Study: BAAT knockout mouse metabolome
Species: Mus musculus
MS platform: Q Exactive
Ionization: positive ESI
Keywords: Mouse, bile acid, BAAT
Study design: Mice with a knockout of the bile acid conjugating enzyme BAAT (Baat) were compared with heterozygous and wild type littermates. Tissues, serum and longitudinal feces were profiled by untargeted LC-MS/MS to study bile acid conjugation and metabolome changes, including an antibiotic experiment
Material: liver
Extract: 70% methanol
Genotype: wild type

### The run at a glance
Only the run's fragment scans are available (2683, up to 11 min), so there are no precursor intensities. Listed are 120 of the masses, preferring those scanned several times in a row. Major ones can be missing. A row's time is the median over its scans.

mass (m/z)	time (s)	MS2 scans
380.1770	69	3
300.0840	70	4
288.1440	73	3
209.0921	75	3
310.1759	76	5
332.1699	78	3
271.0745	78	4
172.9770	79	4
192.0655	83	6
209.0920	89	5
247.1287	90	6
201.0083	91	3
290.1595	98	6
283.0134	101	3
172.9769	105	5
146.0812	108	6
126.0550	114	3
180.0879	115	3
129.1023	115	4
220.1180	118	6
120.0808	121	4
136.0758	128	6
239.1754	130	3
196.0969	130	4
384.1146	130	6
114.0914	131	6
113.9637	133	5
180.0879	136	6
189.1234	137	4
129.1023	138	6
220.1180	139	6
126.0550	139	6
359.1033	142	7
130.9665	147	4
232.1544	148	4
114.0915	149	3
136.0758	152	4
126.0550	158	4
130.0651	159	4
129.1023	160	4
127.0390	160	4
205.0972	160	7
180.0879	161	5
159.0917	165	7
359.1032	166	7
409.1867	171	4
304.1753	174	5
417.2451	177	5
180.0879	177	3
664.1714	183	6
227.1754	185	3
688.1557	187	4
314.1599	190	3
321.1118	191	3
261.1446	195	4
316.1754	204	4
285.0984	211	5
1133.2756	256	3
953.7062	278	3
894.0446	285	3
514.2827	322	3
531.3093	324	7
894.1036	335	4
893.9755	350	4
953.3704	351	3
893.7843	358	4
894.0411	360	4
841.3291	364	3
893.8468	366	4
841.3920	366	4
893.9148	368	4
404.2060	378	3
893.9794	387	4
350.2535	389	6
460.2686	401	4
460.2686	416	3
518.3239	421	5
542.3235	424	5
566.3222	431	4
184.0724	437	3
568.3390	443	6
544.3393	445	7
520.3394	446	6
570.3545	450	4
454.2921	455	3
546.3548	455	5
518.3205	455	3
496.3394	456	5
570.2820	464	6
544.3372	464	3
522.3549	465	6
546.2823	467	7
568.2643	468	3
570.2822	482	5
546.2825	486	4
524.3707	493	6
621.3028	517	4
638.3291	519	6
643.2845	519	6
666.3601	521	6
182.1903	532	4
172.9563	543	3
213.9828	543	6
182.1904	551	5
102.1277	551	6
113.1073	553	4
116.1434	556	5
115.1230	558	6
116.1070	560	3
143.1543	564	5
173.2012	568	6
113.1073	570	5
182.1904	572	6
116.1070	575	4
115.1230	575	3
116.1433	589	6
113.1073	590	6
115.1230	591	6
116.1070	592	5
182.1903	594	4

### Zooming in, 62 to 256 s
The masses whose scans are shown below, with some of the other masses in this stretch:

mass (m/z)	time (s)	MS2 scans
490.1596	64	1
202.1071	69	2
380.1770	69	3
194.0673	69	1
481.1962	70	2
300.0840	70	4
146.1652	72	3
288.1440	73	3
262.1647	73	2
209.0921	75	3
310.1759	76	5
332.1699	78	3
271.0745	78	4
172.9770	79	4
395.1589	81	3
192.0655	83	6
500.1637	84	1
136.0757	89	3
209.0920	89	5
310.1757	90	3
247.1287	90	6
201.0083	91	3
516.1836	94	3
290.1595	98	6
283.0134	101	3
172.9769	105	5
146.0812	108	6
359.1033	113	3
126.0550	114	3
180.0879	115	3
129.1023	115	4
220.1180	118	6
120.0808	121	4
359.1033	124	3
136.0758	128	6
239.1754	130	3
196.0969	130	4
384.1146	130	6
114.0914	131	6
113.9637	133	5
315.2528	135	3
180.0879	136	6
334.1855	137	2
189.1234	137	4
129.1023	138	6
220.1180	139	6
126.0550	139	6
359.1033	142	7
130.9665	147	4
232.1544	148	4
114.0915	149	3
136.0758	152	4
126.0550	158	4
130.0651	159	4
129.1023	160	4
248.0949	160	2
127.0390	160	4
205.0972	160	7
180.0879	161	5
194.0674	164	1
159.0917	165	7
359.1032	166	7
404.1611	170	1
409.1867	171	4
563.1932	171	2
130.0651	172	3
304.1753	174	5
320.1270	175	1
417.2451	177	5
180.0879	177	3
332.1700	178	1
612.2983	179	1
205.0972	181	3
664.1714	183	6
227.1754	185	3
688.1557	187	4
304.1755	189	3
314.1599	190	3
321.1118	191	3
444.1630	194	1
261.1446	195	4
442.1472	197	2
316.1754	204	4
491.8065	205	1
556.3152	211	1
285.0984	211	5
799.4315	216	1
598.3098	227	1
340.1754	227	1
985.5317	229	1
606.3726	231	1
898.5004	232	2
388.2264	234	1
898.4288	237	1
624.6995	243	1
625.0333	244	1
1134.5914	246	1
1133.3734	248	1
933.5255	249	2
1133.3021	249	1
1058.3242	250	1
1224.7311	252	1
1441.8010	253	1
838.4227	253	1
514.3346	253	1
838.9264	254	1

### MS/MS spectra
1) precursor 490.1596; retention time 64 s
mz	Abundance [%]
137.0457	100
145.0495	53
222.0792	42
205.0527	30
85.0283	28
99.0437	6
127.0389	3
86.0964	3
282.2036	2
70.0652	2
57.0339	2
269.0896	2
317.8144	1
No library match. No confident formula. Low-mass fragments fit 145.0495 C6H9O4+, 137.0457 C5H5N4O+, 99.0437 C5H7O2+, 85.0283 C4H5O2+.

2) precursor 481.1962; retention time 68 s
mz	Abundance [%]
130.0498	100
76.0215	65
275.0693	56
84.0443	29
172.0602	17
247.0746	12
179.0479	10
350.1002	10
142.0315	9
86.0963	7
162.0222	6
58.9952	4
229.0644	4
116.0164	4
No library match. No confident formula. Low-mass fragments fit 130.0498 C5H8NO3+, 86.0963 C5H12N+, 84.0443 C4H6NO+. Commonly read as 84.0443 (glutamate or glutamine fragment), though other structures fit.

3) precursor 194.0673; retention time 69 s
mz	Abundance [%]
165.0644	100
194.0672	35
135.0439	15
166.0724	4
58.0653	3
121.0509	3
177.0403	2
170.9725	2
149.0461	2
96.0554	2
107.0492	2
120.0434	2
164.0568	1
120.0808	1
Tentatively 2-amino-4-oxo-7,8-dihydro-3H-pteridine-6-carbaldehyde, Nc1nc2c(c(=O)[nH]1)N=C(C=O)CN2 (C7H7N5O2, [M+H]+). Likely class: Pteridines and derivatives.
Structure candidates for C7H7N5O2 [M+H]+, most likely first:
- 2-amino-4-oxo-7,8-dihydro-3H-pteridine-6-carbaldehyde, Nc1nc2c(c(=O)[nH]1)N=C(C=O)CN2: 60%
- N-(4-oxo-5,8-dihydro-3H-pteridin-2-yl)formamide, O=CNc1nc2c(c(=O)[nH]1)NC=CN2: 3%
- not listed: 37%
Peak assignments:
- 165.0644: C6H7N5O+•
- 166.0724: C6H8N5O+
- 194.0672: C7H8N5O2+ precursor

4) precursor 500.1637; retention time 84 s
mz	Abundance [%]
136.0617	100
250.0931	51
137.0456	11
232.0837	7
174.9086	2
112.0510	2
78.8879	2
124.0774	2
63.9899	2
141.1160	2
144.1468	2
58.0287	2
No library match. No confident formula. Low-mass fragments fit 137.0456 C5H5N4O+, 136.0617 C5H6N5+. Commonly read as 136.0617 (protonated adenine), though other structures fit.

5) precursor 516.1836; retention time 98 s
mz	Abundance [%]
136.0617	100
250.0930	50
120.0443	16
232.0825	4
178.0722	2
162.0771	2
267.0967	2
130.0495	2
Tentative composition C22H26N7O8+.
Peak assignments:
- 120.0443: C7H6NO+
- 136.0617: C5H6N5+
- 232.0825: C10H10N5O2+

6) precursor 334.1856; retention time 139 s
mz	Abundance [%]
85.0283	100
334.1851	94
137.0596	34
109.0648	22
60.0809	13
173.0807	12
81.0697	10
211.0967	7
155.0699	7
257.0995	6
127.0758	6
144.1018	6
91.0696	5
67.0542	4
A weak lead: CAR 8:1;O3, C15H27NO7, [M+H]+.
Peak assignments:
- 60.0809: C3H10N+
- 67.0542: C5H7+
- 81.0697: C6H9+
- 85.0283: C4H5O2+
- 109.0648: C7H9O+
- 127.0758: C7H11O2+
- 137.0596: C8H9O2+
- 144.1018: C7H14NO2+
- 155.0699: C8H11O3+
- 173.0807: C8H13O4+
- 334.1851: C15H28NO7+ precursor

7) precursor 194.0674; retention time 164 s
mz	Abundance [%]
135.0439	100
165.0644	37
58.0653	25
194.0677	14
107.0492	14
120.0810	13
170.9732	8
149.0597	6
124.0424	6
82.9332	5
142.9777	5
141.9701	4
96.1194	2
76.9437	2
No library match. No confident formula. Low-mass fragments fit 58.0653 C3H8N+.

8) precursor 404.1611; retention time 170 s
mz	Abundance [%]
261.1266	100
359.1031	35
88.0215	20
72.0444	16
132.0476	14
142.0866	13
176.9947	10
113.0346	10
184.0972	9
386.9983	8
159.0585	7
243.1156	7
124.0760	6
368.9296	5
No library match. Candidate ion formulas, none certain: C18H27N3NaO4S+ 0.12. Losses from the precursor: C2H7N to 359.1031. Low-mass fragments fit 142.0866 C7H12NO2+, 124.0760 C7H10NO+, 113.0346 C4H5N2O2+, 72.0444 C3H6NO+.

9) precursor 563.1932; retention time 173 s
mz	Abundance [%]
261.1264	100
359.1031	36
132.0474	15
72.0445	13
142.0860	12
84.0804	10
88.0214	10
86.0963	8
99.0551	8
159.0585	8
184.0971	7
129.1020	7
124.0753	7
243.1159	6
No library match. No confident formula. Low-mass fragments fit 142.0860 C7H12NO2+, 99.0551 C4H7N2O+, 86.0963 C5H12N+, 84.0804 C5H10N+, 72.0445 C3H6NO+.

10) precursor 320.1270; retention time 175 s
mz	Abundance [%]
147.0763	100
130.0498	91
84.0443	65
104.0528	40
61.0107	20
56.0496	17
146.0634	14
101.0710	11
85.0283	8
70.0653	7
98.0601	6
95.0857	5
[M+H]+ of C12H21N3O5S; probably N-acetyl-methionyl-glutamine, CSCCC(NC(C)=O)C(=O)NC(CCC(N)=O)C(=O)O or a near isomer. Likely class: Carboxylic acids and derivatives.
Peak assignments:
- 56.0496: C3H6N+
- 61.0107: C2H5S+
- 70.0653: C4H8N+
- 84.0443: C4H6NO+
- 85.0283: C4H5O2+
- 95.0857: C7H11+
- 98.0601: C5H8NO+
- 101.0710: C4H9N2O+
- 104.0528: C4H10NS+
- 130.0498: C5H8NO3+
- 146.0634: C6H12NOS+
- 147.0763: C5H11N2O3+

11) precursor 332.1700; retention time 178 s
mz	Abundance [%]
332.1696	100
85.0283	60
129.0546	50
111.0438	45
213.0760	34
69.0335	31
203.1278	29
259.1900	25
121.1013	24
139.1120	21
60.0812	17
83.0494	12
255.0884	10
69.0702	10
A weak lead: CAR 8:2;O3, C15H25NO7, [M+H]+.
Peak assignments:
- 60.0812: C3H10N+
- 69.0335: C4H5O+
- 69.0702: C5H9+
- 83.0494: C5H7O+
- 85.0283: C4H5O2+
- 111.0438: C6H7O2+
- 121.1013: C9H13+
- 129.0546: C6H9O3+
- 139.1120: C9H15O+
- 203.1278: C10H19O4+
- 213.0760: C10H13O5+
- 332.1696: C15H26NO7+ precursor

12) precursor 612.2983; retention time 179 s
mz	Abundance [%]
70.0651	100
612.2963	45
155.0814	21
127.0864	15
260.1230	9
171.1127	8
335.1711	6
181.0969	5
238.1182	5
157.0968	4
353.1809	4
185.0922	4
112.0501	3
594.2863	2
C26H42N7O10+; most likely C26H41N7O10 as [M+H]+. No structure assigned. Likely class: Polypeptides.
Peak assignments:
- 70.0651: C4H8N+
- 127.0864: C6H11N2O+
- 155.0814: C7H11N2O2+
- 157.0968: C7H13N2O2+
- 171.1127: C8H15N2O2+
- 181.0969: C9H13N2O2+
- 238.1182: C11H16N3O3+
- 260.1230: C10H18N3O5+
- 612.2963: C26H42N7O10+ precursor

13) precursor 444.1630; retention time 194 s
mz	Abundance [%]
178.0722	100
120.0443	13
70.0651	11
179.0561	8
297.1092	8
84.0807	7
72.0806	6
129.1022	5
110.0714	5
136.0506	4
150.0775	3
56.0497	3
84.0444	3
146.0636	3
[M+H]+ of C19H21N7O6, probably Dihydrofolic acid, Nc1nc(=O)c2c([nH]1)NCC(CNc1ccc(C(=O)NC(CCC(=O)O)C(=O)O)cc1)=N2. Likely class: Carboxylic acids and derivatives.
Structure candidates for C19H21N7O6 [M+H]+, most likely first:
- Dihydrofolic acid, Nc1nc(=O)c2c([nH]1)NCC(CNc1ccc(C(=O)NC(CCC(=O)O)C(=O)O)cc1)=N2: 70%
- not listed: 30%
Peak assignments:
- 70.0651: C4H8N+
- 72.0806: C4H10N+
- 84.0807: C5H10N+
- 110.0714: C5H8N3+
- 120.0443: C7H6NO+
- 136.0506: C6H6N3O+
- 178.0722: C7H8N5O+ from *CC1=Nc2c([nH]c(N)nc2=O)NC1
- 179.0561: C7H7N4O2+

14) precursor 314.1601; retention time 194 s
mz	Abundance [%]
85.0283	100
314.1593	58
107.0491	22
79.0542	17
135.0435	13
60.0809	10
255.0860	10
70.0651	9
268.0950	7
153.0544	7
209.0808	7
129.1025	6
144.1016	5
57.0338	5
C15H24NO6+; most likely C15H23NO6 as [M+H]+. No structure assigned. Likely class: Fatty Acyls.
Peak assignments:
- 57.0338: C3H5O+
- 60.0809: C3H10N+
- 70.0651: C4H8N+
- 79.0542: C6H7+
- 85.0283: C4H5O2+
- 107.0491: C7H7O+
- 135.0435: C8H7O2+
- 144.1016: C7H14NO2+
- 153.0544: C8H9O3+
- 209.0808: C11H13O4+
- 255.0860: C12H15O6+
- 314.1593: C15H24NO6+ precursor

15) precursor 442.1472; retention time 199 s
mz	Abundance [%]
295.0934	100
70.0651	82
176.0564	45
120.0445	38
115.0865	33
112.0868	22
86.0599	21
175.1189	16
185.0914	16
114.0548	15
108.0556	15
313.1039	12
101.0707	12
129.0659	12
Tentatively folic acid, Nc1nc(=O)c2nc(CNc3ccc(C(=O)NC(CCC(=O)O)C(=O)O)cc3)cnc2[nH]1 (C19H19N7O6, [M+H]+). Likely class: Carboxylic acids and derivatives.
Structure candidates for C19H19N7O6 [M+H]+, most likely first:
- folic acid, Nc1nc(=O)c2nc(CNc3ccc(C(=O)NC(CCC(=O)O)C(=O)O)cc3)cnc2[nH]1: 68%
- Nc1nc2ncc(CNc3ccc(C(=O)C(CC(N)C(=O)O)C(=O)O)cc3)nc2c(=O)[nH]1: 8%
- not listed: 24%
Peak assignments:
- 70.0651: C4H8N+
- 86.0599: C4H8NO+
- 101.0707: C4H9N2O+
- 108.0556: C5H6N3+
- 112.0868: C5H10N3+
- 114.0548: C5H8NO2+
- 115.0865: C5H11N2O+
- 120.0445: C7H6NO+
- 129.0659: C5H9N2O2+
- 176.0564: C7H6N5O+
- 185.0914: C8H13N2O3+
- 313.1039: C14H13N6O3+

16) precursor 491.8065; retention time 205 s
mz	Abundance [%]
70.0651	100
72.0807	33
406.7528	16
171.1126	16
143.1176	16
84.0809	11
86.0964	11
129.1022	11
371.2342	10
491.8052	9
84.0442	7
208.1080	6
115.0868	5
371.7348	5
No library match. No confident formula. Low-mass fragments fit 171.1126 C8H15N2O2+, 143.1176 C7H15N2O+, 115.0868 C5H11N2O+, 86.0964 C5H12N+, 84.0809 C5H10N+, 84.0442 C4H6NO+, 72.0807 C4H10N+, 70.0651 C4H8N+. Commonly read as 70.0651 (proline immonium), though other structures fit.

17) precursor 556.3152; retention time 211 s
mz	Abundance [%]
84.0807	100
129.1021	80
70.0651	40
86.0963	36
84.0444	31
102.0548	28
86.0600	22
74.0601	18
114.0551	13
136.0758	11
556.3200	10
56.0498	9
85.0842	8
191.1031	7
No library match. No confident formula. Low-mass fragments fit 136.0758 C8H10NO+, 114.0551 C5H8NO2+, 102.0548 C4H8NO2+, 86.0963 C5H12N+, 86.0600 C4H8NO+, 84.0807 C5H10N+, 84.0444 C4H6NO+, 74.0601 C3H8NO+, 70.0651 C4H8N+, 56.0498 C3H6N+. Commonly read as 86.0963 (leucine or isoleucine immonium), 84.0807 (lysine or pipecolate immonium), 84.0444 (glutamate or glutamine fragment), though other structures fit.

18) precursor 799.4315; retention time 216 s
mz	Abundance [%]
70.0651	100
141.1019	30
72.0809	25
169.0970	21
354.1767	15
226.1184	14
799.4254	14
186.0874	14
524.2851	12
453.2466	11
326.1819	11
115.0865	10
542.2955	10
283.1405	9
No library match. No confident formula. Low-mass fragments fit 169.0970 C8H13N2O2+, 141.1019 C7H13N2O+, 115.0865 C5H11N2O+, 72.0809 C4H10N+, 70.0651 C4H8N+. Commonly read as 70.0651 (proline immonium), though other structures fit.

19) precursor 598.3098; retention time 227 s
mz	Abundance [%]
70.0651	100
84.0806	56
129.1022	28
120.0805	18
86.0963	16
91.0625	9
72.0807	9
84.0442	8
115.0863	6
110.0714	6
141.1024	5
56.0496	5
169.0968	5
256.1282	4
Tentative composition C27H44N5O10+. Another ion of the same compound would help confirm this.
Peak assignments:
- 56.0496: C3H6N+
- 70.0651: C4H8N+
- 72.0807: C4H10N+
- 84.0442: C4H6NO+
- 84.0806: C5H10N+
- 86.0963: C5H12N+
- 110.0714: C5H8N3+
- 115.0863: C5H11N2O+
- 141.1024: C7H13N2O+
- 169.0968: C8H13N2O2+
- 256.1282: C11H18N3O4+

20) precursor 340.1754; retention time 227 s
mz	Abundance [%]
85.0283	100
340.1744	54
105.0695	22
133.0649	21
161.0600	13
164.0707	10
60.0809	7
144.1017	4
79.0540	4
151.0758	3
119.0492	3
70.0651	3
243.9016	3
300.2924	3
A weak lead: CAR 10:4;O2, C17H25NO6, [M+H]+.
Peak assignments:
- 60.0809: C3H10N+
- 85.0283: C4H5O2+
- 105.0695: C8H9+
- 133.0649: C9H9O+
- 144.1017: C7H14NO2+
- 161.0600: C10H9O2+
- 164.0707: C9H10NO2+
- 340.1744: C17H26NO6+ precursor

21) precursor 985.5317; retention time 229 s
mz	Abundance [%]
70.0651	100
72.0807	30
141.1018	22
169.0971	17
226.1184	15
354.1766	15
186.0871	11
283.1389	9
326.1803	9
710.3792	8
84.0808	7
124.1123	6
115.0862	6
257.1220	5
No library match. No confident formula. Low-mass fragments fit 169.0971 C8H13N2O2+, 124.1123 C8H14N+, 115.0862 C5H11N2O+, 84.0808 C5H10N+, 72.0807 C4H10N+, 70.0651 C4H8N+. Commonly read as 70.0651 (proline immonium), though other structures fit.

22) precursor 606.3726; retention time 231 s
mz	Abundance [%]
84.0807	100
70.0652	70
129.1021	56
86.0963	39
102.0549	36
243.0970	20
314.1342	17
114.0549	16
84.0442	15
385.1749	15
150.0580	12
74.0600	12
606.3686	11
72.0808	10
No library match. No confident formula. Low-mass fragments fit 114.0549 C5H8NO2+, 102.0549 C4H8NO2+, 86.0963 C5H12N+, 84.0807 C5H10N+, 84.0442 C4H6NO+, 74.0600 C3H8NO+, 72.0808 C4H10N+, 70.0652 C4H8N+. Commonly read as 86.0963 (leucine or isoleucine immonium), 84.0807 (lysine or pipecolate immonium), 84.0442 (glutamate or glutamine fragment), though other structures fit.

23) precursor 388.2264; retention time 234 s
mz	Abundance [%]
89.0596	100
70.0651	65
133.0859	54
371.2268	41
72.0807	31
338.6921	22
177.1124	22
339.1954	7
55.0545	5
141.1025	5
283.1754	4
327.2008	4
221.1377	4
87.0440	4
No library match. Candidate ion formulas, none certain: C18H34N3O4S+ 0.14. Low-mass fragments fit 133.0859 C6H13O3+, 89.0596 C4H9O2+, 72.0807 C4H10N+, 70.0651 C4H8N+, 55.0545 C4H7+. Commonly read as 133.0859 (polyethylene glycol unit), 89.0596 (polyethylene glycol unit), 70.0651 (proline immonium), though other structures fit.

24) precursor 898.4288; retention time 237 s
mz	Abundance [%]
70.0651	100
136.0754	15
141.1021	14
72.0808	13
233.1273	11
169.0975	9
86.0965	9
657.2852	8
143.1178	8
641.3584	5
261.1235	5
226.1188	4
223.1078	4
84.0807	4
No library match. No confident formula. Low-mass fragments fit 143.1178 C7H15N2O+, 141.1021 C7H13N2O+, 136.0754 C8H10NO+, 86.0965 C5H12N+, 72.0808 C4H10N+, 70.0651 C4H8N+. Commonly read as 70.0651 (proline immonium), though other structures fit.

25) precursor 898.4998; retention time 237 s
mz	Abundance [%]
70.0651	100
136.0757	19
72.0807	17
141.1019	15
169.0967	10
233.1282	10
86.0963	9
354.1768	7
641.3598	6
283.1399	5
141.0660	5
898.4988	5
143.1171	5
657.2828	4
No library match. No confident formula. Low-mass fragments fit 141.1019 C7H13N2O+, 141.0660 C6H9N2O2+, 136.0757 C8H10NO+, 86.0963 C5H12N+, 72.0807 C4H10N+, 70.0651 C4H8N+. Commonly read as 136.0757 (tyrosine immonium), 70.0651 (proline immonium), though other structures fit.

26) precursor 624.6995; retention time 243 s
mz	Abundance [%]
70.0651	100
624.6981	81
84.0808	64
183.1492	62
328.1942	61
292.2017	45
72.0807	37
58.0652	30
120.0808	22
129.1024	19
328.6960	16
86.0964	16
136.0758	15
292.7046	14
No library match. No confident formula. Low-mass fragments fit 136.0758 C8H10NO+, 86.0964 C5H12N+, 84.0808 C5H10N+, 72.0807 C4H10N+, 70.0651 C4H8N+, 58.0652 C3H8N+. Commonly read as 136.0758 (tyrosine immonium), 86.0964 (leucine or isoleucine immonium), 84.0808 (lysine or pipecolate immonium), though other structures fit.

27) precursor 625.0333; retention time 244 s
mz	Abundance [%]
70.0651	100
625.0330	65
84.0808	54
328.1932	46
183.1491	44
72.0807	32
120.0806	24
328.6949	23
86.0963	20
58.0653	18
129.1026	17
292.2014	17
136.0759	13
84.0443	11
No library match. No confident formula. Low-mass fragments fit 136.0759 C8H10NO+, 86.0963 C5H12N+, 84.0808 C5H10N+, 84.0443 C4H6NO+, 72.0807 C4H10N+, 70.0651 C4H8N+, 58.0653 C3H8N+. Commonly read as 86.0963 (leucine or isoleucine immonium), 84.0808 (lysine or pipecolate immonium), 70.0651 (proline immonium), though other structures fit.

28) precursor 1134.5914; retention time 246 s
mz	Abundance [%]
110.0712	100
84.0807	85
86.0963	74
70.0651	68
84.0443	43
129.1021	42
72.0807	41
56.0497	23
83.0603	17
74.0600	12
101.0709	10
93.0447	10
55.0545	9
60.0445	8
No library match. No confident formula. Low-mass fragments fit 110.0712 C5H8N3+, 101.0709 C4H9N2O+, 93.0447 C5H5N2+, 86.0963 C5H12N+, 84.0807 C5H10N+, 84.0443 C4H6NO+, 83.0603 C4H7N2+, 74.0600 C3H8NO+, 72.0807 C4H10N+, 70.0651 C4H8N+, 60.0445 C2H6NO+, 56.0497 C3H6N+, 55.0545 C4H7+. Commonly read as 110.0712 (histidine immonium), 86.0963 (leucine or isoleucine immonium), 84.0807 (lysine or pipecolate immonium), though other structures fit.

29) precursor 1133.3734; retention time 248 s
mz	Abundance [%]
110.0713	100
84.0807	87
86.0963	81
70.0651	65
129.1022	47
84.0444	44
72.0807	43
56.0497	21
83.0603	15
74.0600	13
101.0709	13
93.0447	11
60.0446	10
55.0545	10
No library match. No confident formula. Low-mass fragments fit 110.0713 C5H8N3+, 101.0709 C4H9N2O+, 93.0447 C5H5N2+, 86.0963 C5H12N+, 84.0807 C5H10N+, 84.0444 C4H6NO+, 83.0603 C4H7N2+, 74.0600 C3H8NO+, 72.0807 C4H10N+, 70.0651 C4H8N+, 60.0446 C2H6NO+, 56.0497 C3H6N+, 55.0545 C4H7+. Commonly read as 110.0713 (histidine immonium), 86.0963 (leucine or isoleucine immonium), 84.0807 (lysine or pipecolate immonium), though other structures fit.

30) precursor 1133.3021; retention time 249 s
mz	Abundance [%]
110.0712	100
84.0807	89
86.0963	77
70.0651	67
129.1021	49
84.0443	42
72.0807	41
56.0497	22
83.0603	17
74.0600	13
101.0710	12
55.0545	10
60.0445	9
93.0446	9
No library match. No confident formula. Low-mass fragments fit 110.0712 C5H8N3+, 101.0710 C4H9N2O+, 93.0446 C5H5N2+, 86.0963 C5H12N+, 84.0807 C5H10N+, 84.0443 C4H6NO+, 83.0603 C4H7N2+, 74.0600 C3H8NO+, 72.0807 C4H10N+, 70.0651 C4H8N+, 60.0445 C2H6NO+, 56.0497 C3H6N+, 55.0545 C4H7+. Commonly read as 110.0712 (histidine immonium), 86.0963 (leucine or isoleucine immonium), 84.0807 (lysine or pipecolate immonium), though other structures fit.

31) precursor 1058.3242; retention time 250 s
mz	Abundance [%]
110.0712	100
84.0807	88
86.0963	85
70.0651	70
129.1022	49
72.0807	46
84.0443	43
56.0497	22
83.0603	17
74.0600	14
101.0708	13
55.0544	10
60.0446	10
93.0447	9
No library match. No confident formula. Low-mass fragments fit 110.0712 C5H8N3+, 101.0708 C4H9N2O+, 93.0447 C5H5N2+, 86.0963 C5H12N+, 84.0807 C5H10N+, 84.0443 C4H6NO+, 83.0603 C4H7N2+, 74.0600 C3H8NO+, 72.0807 C4H10N+, 70.0651 C4H8N+, 60.0446 C2H6NO+, 56.0497 C3H6N+, 55.0544 C4H7+. Commonly read as 110.0712 (histidine immonium), 86.0963 (leucine or isoleucine immonium), 84.0807 (lysine or pipecolate immonium), though other structures fit.

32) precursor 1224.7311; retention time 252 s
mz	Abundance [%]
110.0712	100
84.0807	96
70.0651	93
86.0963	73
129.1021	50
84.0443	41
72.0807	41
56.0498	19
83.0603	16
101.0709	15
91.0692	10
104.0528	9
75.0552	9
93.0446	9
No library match. No confident formula. Low-mass fragments fit 110.0712 C5H8N3+, 101.0709 C4H9N2O+, 93.0446 C5H5N2+, 86.0963 C5H12N+, 84.0807 C5H10N+, 84.0443 C4H6NO+, 83.0603 C4H7N2+, 75.0552 C2H7N2O+, 72.0807 C4H10N+, 70.0651 C4H8N+, 56.0498 C3H6N+. Commonly read as 110.0712 (histidine immonium), 86.0963 (leucine or isoleucine immonium), 84.0807 (lysine or pipecolate immonium), though other structures fit.

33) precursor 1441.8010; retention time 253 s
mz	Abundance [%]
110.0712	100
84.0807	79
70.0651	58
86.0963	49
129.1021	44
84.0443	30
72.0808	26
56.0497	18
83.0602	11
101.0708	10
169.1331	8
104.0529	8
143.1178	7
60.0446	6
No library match. No confident formula. Low-mass fragments fit 143.1178 C7H15N2O+, 110.0712 C5H8N3+, 101.0708 C4H9N2O+, 86.0963 C5H12N+, 84.0807 C5H10N+, 84.0443 C4H6NO+, 83.0602 C4H7N2+, 72.0808 C4H10N+, 70.0651 C4H8N+, 60.0446 C2H6NO+, 56.0497 C3H6N+. Commonly read as 110.0712 (histidine immonium), 86.0963 (leucine or isoleucine immonium), 84.0807 (lysine or pipecolate immonium), though other structures fit.

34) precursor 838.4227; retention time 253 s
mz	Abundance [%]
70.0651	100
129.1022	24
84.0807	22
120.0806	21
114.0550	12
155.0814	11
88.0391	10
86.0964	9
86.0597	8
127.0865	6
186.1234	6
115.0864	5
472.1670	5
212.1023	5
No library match. No confident formula. Low-mass fragments fit 155.0814 C7H11N2O2+, 127.0865 C6H11N2O+, 115.0864 C5H11N2O+, 114.0550 C5H8NO2+, 88.0391 C3H6NO2+, 86.0964 C5H12N+, 86.0597 C4H8NO+, 84.0807 C5H10N+, 70.0651 C4H8N+. Commonly read as 84.0807 (lysine or pipecolate immonium), 70.0651 (proline immonium), though other structures fit.

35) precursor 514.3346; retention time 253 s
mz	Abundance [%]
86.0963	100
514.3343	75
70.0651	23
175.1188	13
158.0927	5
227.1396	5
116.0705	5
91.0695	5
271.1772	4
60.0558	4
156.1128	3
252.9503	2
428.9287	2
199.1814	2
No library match. No confident formula. Low-mass fragments fit 86.0963 C5H12N+, 70.0651 C4H8N+. Commonly read as 86.0963 (leucine or isoleucine immonium), 70.0651 (proline immonium), though other structures fit.

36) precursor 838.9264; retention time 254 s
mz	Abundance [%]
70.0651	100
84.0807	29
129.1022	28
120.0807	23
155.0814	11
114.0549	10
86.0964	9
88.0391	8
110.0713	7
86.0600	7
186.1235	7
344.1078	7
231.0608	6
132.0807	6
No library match. No confident formula. Low-mass fragments fit 155.0814 C7H11N2O2+, 132.0807 C9H10N+, 114.0549 C5H8NO2+, 110.0713 C5H8N3+, 88.0391 C3H6NO2+, 86.0964 C5H12N+, 86.0600 C4H8NO+, 84.0807 C5H10N+, 70.0651 C4H8N+. Commonly read as 84.0807 (lysine or pipecolate immonium), 70.0651 (proline immonium), though other structures fit.

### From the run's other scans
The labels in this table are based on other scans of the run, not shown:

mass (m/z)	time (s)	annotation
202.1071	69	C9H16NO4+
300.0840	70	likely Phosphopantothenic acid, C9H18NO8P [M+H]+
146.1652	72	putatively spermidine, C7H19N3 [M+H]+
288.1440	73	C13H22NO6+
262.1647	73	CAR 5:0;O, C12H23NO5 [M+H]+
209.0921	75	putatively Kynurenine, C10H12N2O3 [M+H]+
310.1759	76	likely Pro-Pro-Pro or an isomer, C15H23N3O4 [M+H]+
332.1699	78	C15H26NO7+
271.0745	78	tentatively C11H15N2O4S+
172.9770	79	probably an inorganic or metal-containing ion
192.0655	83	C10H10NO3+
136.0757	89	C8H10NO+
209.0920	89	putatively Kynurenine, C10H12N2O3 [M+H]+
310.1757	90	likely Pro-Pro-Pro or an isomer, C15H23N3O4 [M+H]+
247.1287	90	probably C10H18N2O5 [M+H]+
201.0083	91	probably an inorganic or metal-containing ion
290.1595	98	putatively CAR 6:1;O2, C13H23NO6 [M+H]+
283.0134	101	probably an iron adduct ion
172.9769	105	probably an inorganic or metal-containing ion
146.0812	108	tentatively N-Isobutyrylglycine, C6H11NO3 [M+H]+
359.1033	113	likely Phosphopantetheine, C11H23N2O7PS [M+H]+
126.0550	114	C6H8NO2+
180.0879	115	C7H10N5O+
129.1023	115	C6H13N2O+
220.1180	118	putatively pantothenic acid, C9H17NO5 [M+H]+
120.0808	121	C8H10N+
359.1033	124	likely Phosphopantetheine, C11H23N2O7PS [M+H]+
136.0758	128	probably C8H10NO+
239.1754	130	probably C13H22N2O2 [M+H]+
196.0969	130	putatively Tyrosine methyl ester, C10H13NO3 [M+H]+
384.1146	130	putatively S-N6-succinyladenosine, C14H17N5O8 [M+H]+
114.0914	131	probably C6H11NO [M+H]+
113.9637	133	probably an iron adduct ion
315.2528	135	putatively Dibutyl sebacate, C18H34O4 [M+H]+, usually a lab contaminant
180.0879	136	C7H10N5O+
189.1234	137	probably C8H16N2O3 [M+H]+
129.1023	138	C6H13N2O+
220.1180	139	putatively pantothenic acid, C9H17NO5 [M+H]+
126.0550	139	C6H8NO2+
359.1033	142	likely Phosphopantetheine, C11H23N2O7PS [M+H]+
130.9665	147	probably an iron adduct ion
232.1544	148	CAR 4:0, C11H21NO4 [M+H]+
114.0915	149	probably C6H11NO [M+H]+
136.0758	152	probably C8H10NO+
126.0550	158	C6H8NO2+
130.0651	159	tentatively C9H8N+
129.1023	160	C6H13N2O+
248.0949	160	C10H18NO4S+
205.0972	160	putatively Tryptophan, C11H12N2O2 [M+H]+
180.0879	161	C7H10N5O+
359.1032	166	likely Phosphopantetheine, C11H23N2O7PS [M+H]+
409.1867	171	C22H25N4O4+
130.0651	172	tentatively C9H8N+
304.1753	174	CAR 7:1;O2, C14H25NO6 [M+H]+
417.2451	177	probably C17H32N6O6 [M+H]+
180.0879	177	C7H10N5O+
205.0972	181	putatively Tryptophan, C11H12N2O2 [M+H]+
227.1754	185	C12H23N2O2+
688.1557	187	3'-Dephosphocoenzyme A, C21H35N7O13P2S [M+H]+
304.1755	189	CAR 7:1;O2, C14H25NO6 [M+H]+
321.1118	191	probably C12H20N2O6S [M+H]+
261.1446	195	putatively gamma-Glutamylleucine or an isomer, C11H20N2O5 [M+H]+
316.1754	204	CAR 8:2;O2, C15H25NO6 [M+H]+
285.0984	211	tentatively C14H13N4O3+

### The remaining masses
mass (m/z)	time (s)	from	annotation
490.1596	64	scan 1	no label
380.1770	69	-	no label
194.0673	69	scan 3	tentatively 2-amino-4-oxo-7,8-dihydro-3H-pteridine-6-carbaldehyde, C7H7N5O2 [M+H]+
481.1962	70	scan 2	no label
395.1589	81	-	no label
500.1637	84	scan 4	no label
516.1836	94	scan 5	tentatively C22H26N7O8+
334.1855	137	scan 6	tentatively CAR 8:1;O3, C15H27NO7 [M+H]+
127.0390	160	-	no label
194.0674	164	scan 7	no label
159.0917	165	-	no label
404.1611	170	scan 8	no label
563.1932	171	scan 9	no label
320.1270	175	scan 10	likely N-acetyl-methionyl-glutamine or an isomer, C12H21N3O5S [M+H]+
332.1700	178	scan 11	tentatively CAR 8:2;O3, C15H25NO7 [M+H]+
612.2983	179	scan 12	probably C26H41N7O10 [M+H]+
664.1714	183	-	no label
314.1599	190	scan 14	probably C15H23NO6 [M+H]+
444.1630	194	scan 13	likely Dihydrofolic acid, C19H21N7O6 [M+H]+
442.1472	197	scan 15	tentatively folic acid, C19H19N7O6 [M+H]+
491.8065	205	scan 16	no label
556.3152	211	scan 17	no label
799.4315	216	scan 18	no label
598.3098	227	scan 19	tentatively C27H44N5O10+
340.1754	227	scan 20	tentatively CAR 10:4;O2, C17H25NO6 [M+H]+
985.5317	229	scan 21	no label
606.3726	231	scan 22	no label
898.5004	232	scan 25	no label
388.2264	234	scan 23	no label
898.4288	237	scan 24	no label
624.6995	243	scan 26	no label
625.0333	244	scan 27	no label
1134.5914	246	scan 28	no label
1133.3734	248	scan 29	no label
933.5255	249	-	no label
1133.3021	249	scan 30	no label
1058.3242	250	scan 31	no label
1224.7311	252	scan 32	no label
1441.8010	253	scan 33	no label
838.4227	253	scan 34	no label
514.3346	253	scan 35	no label
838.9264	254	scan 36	no label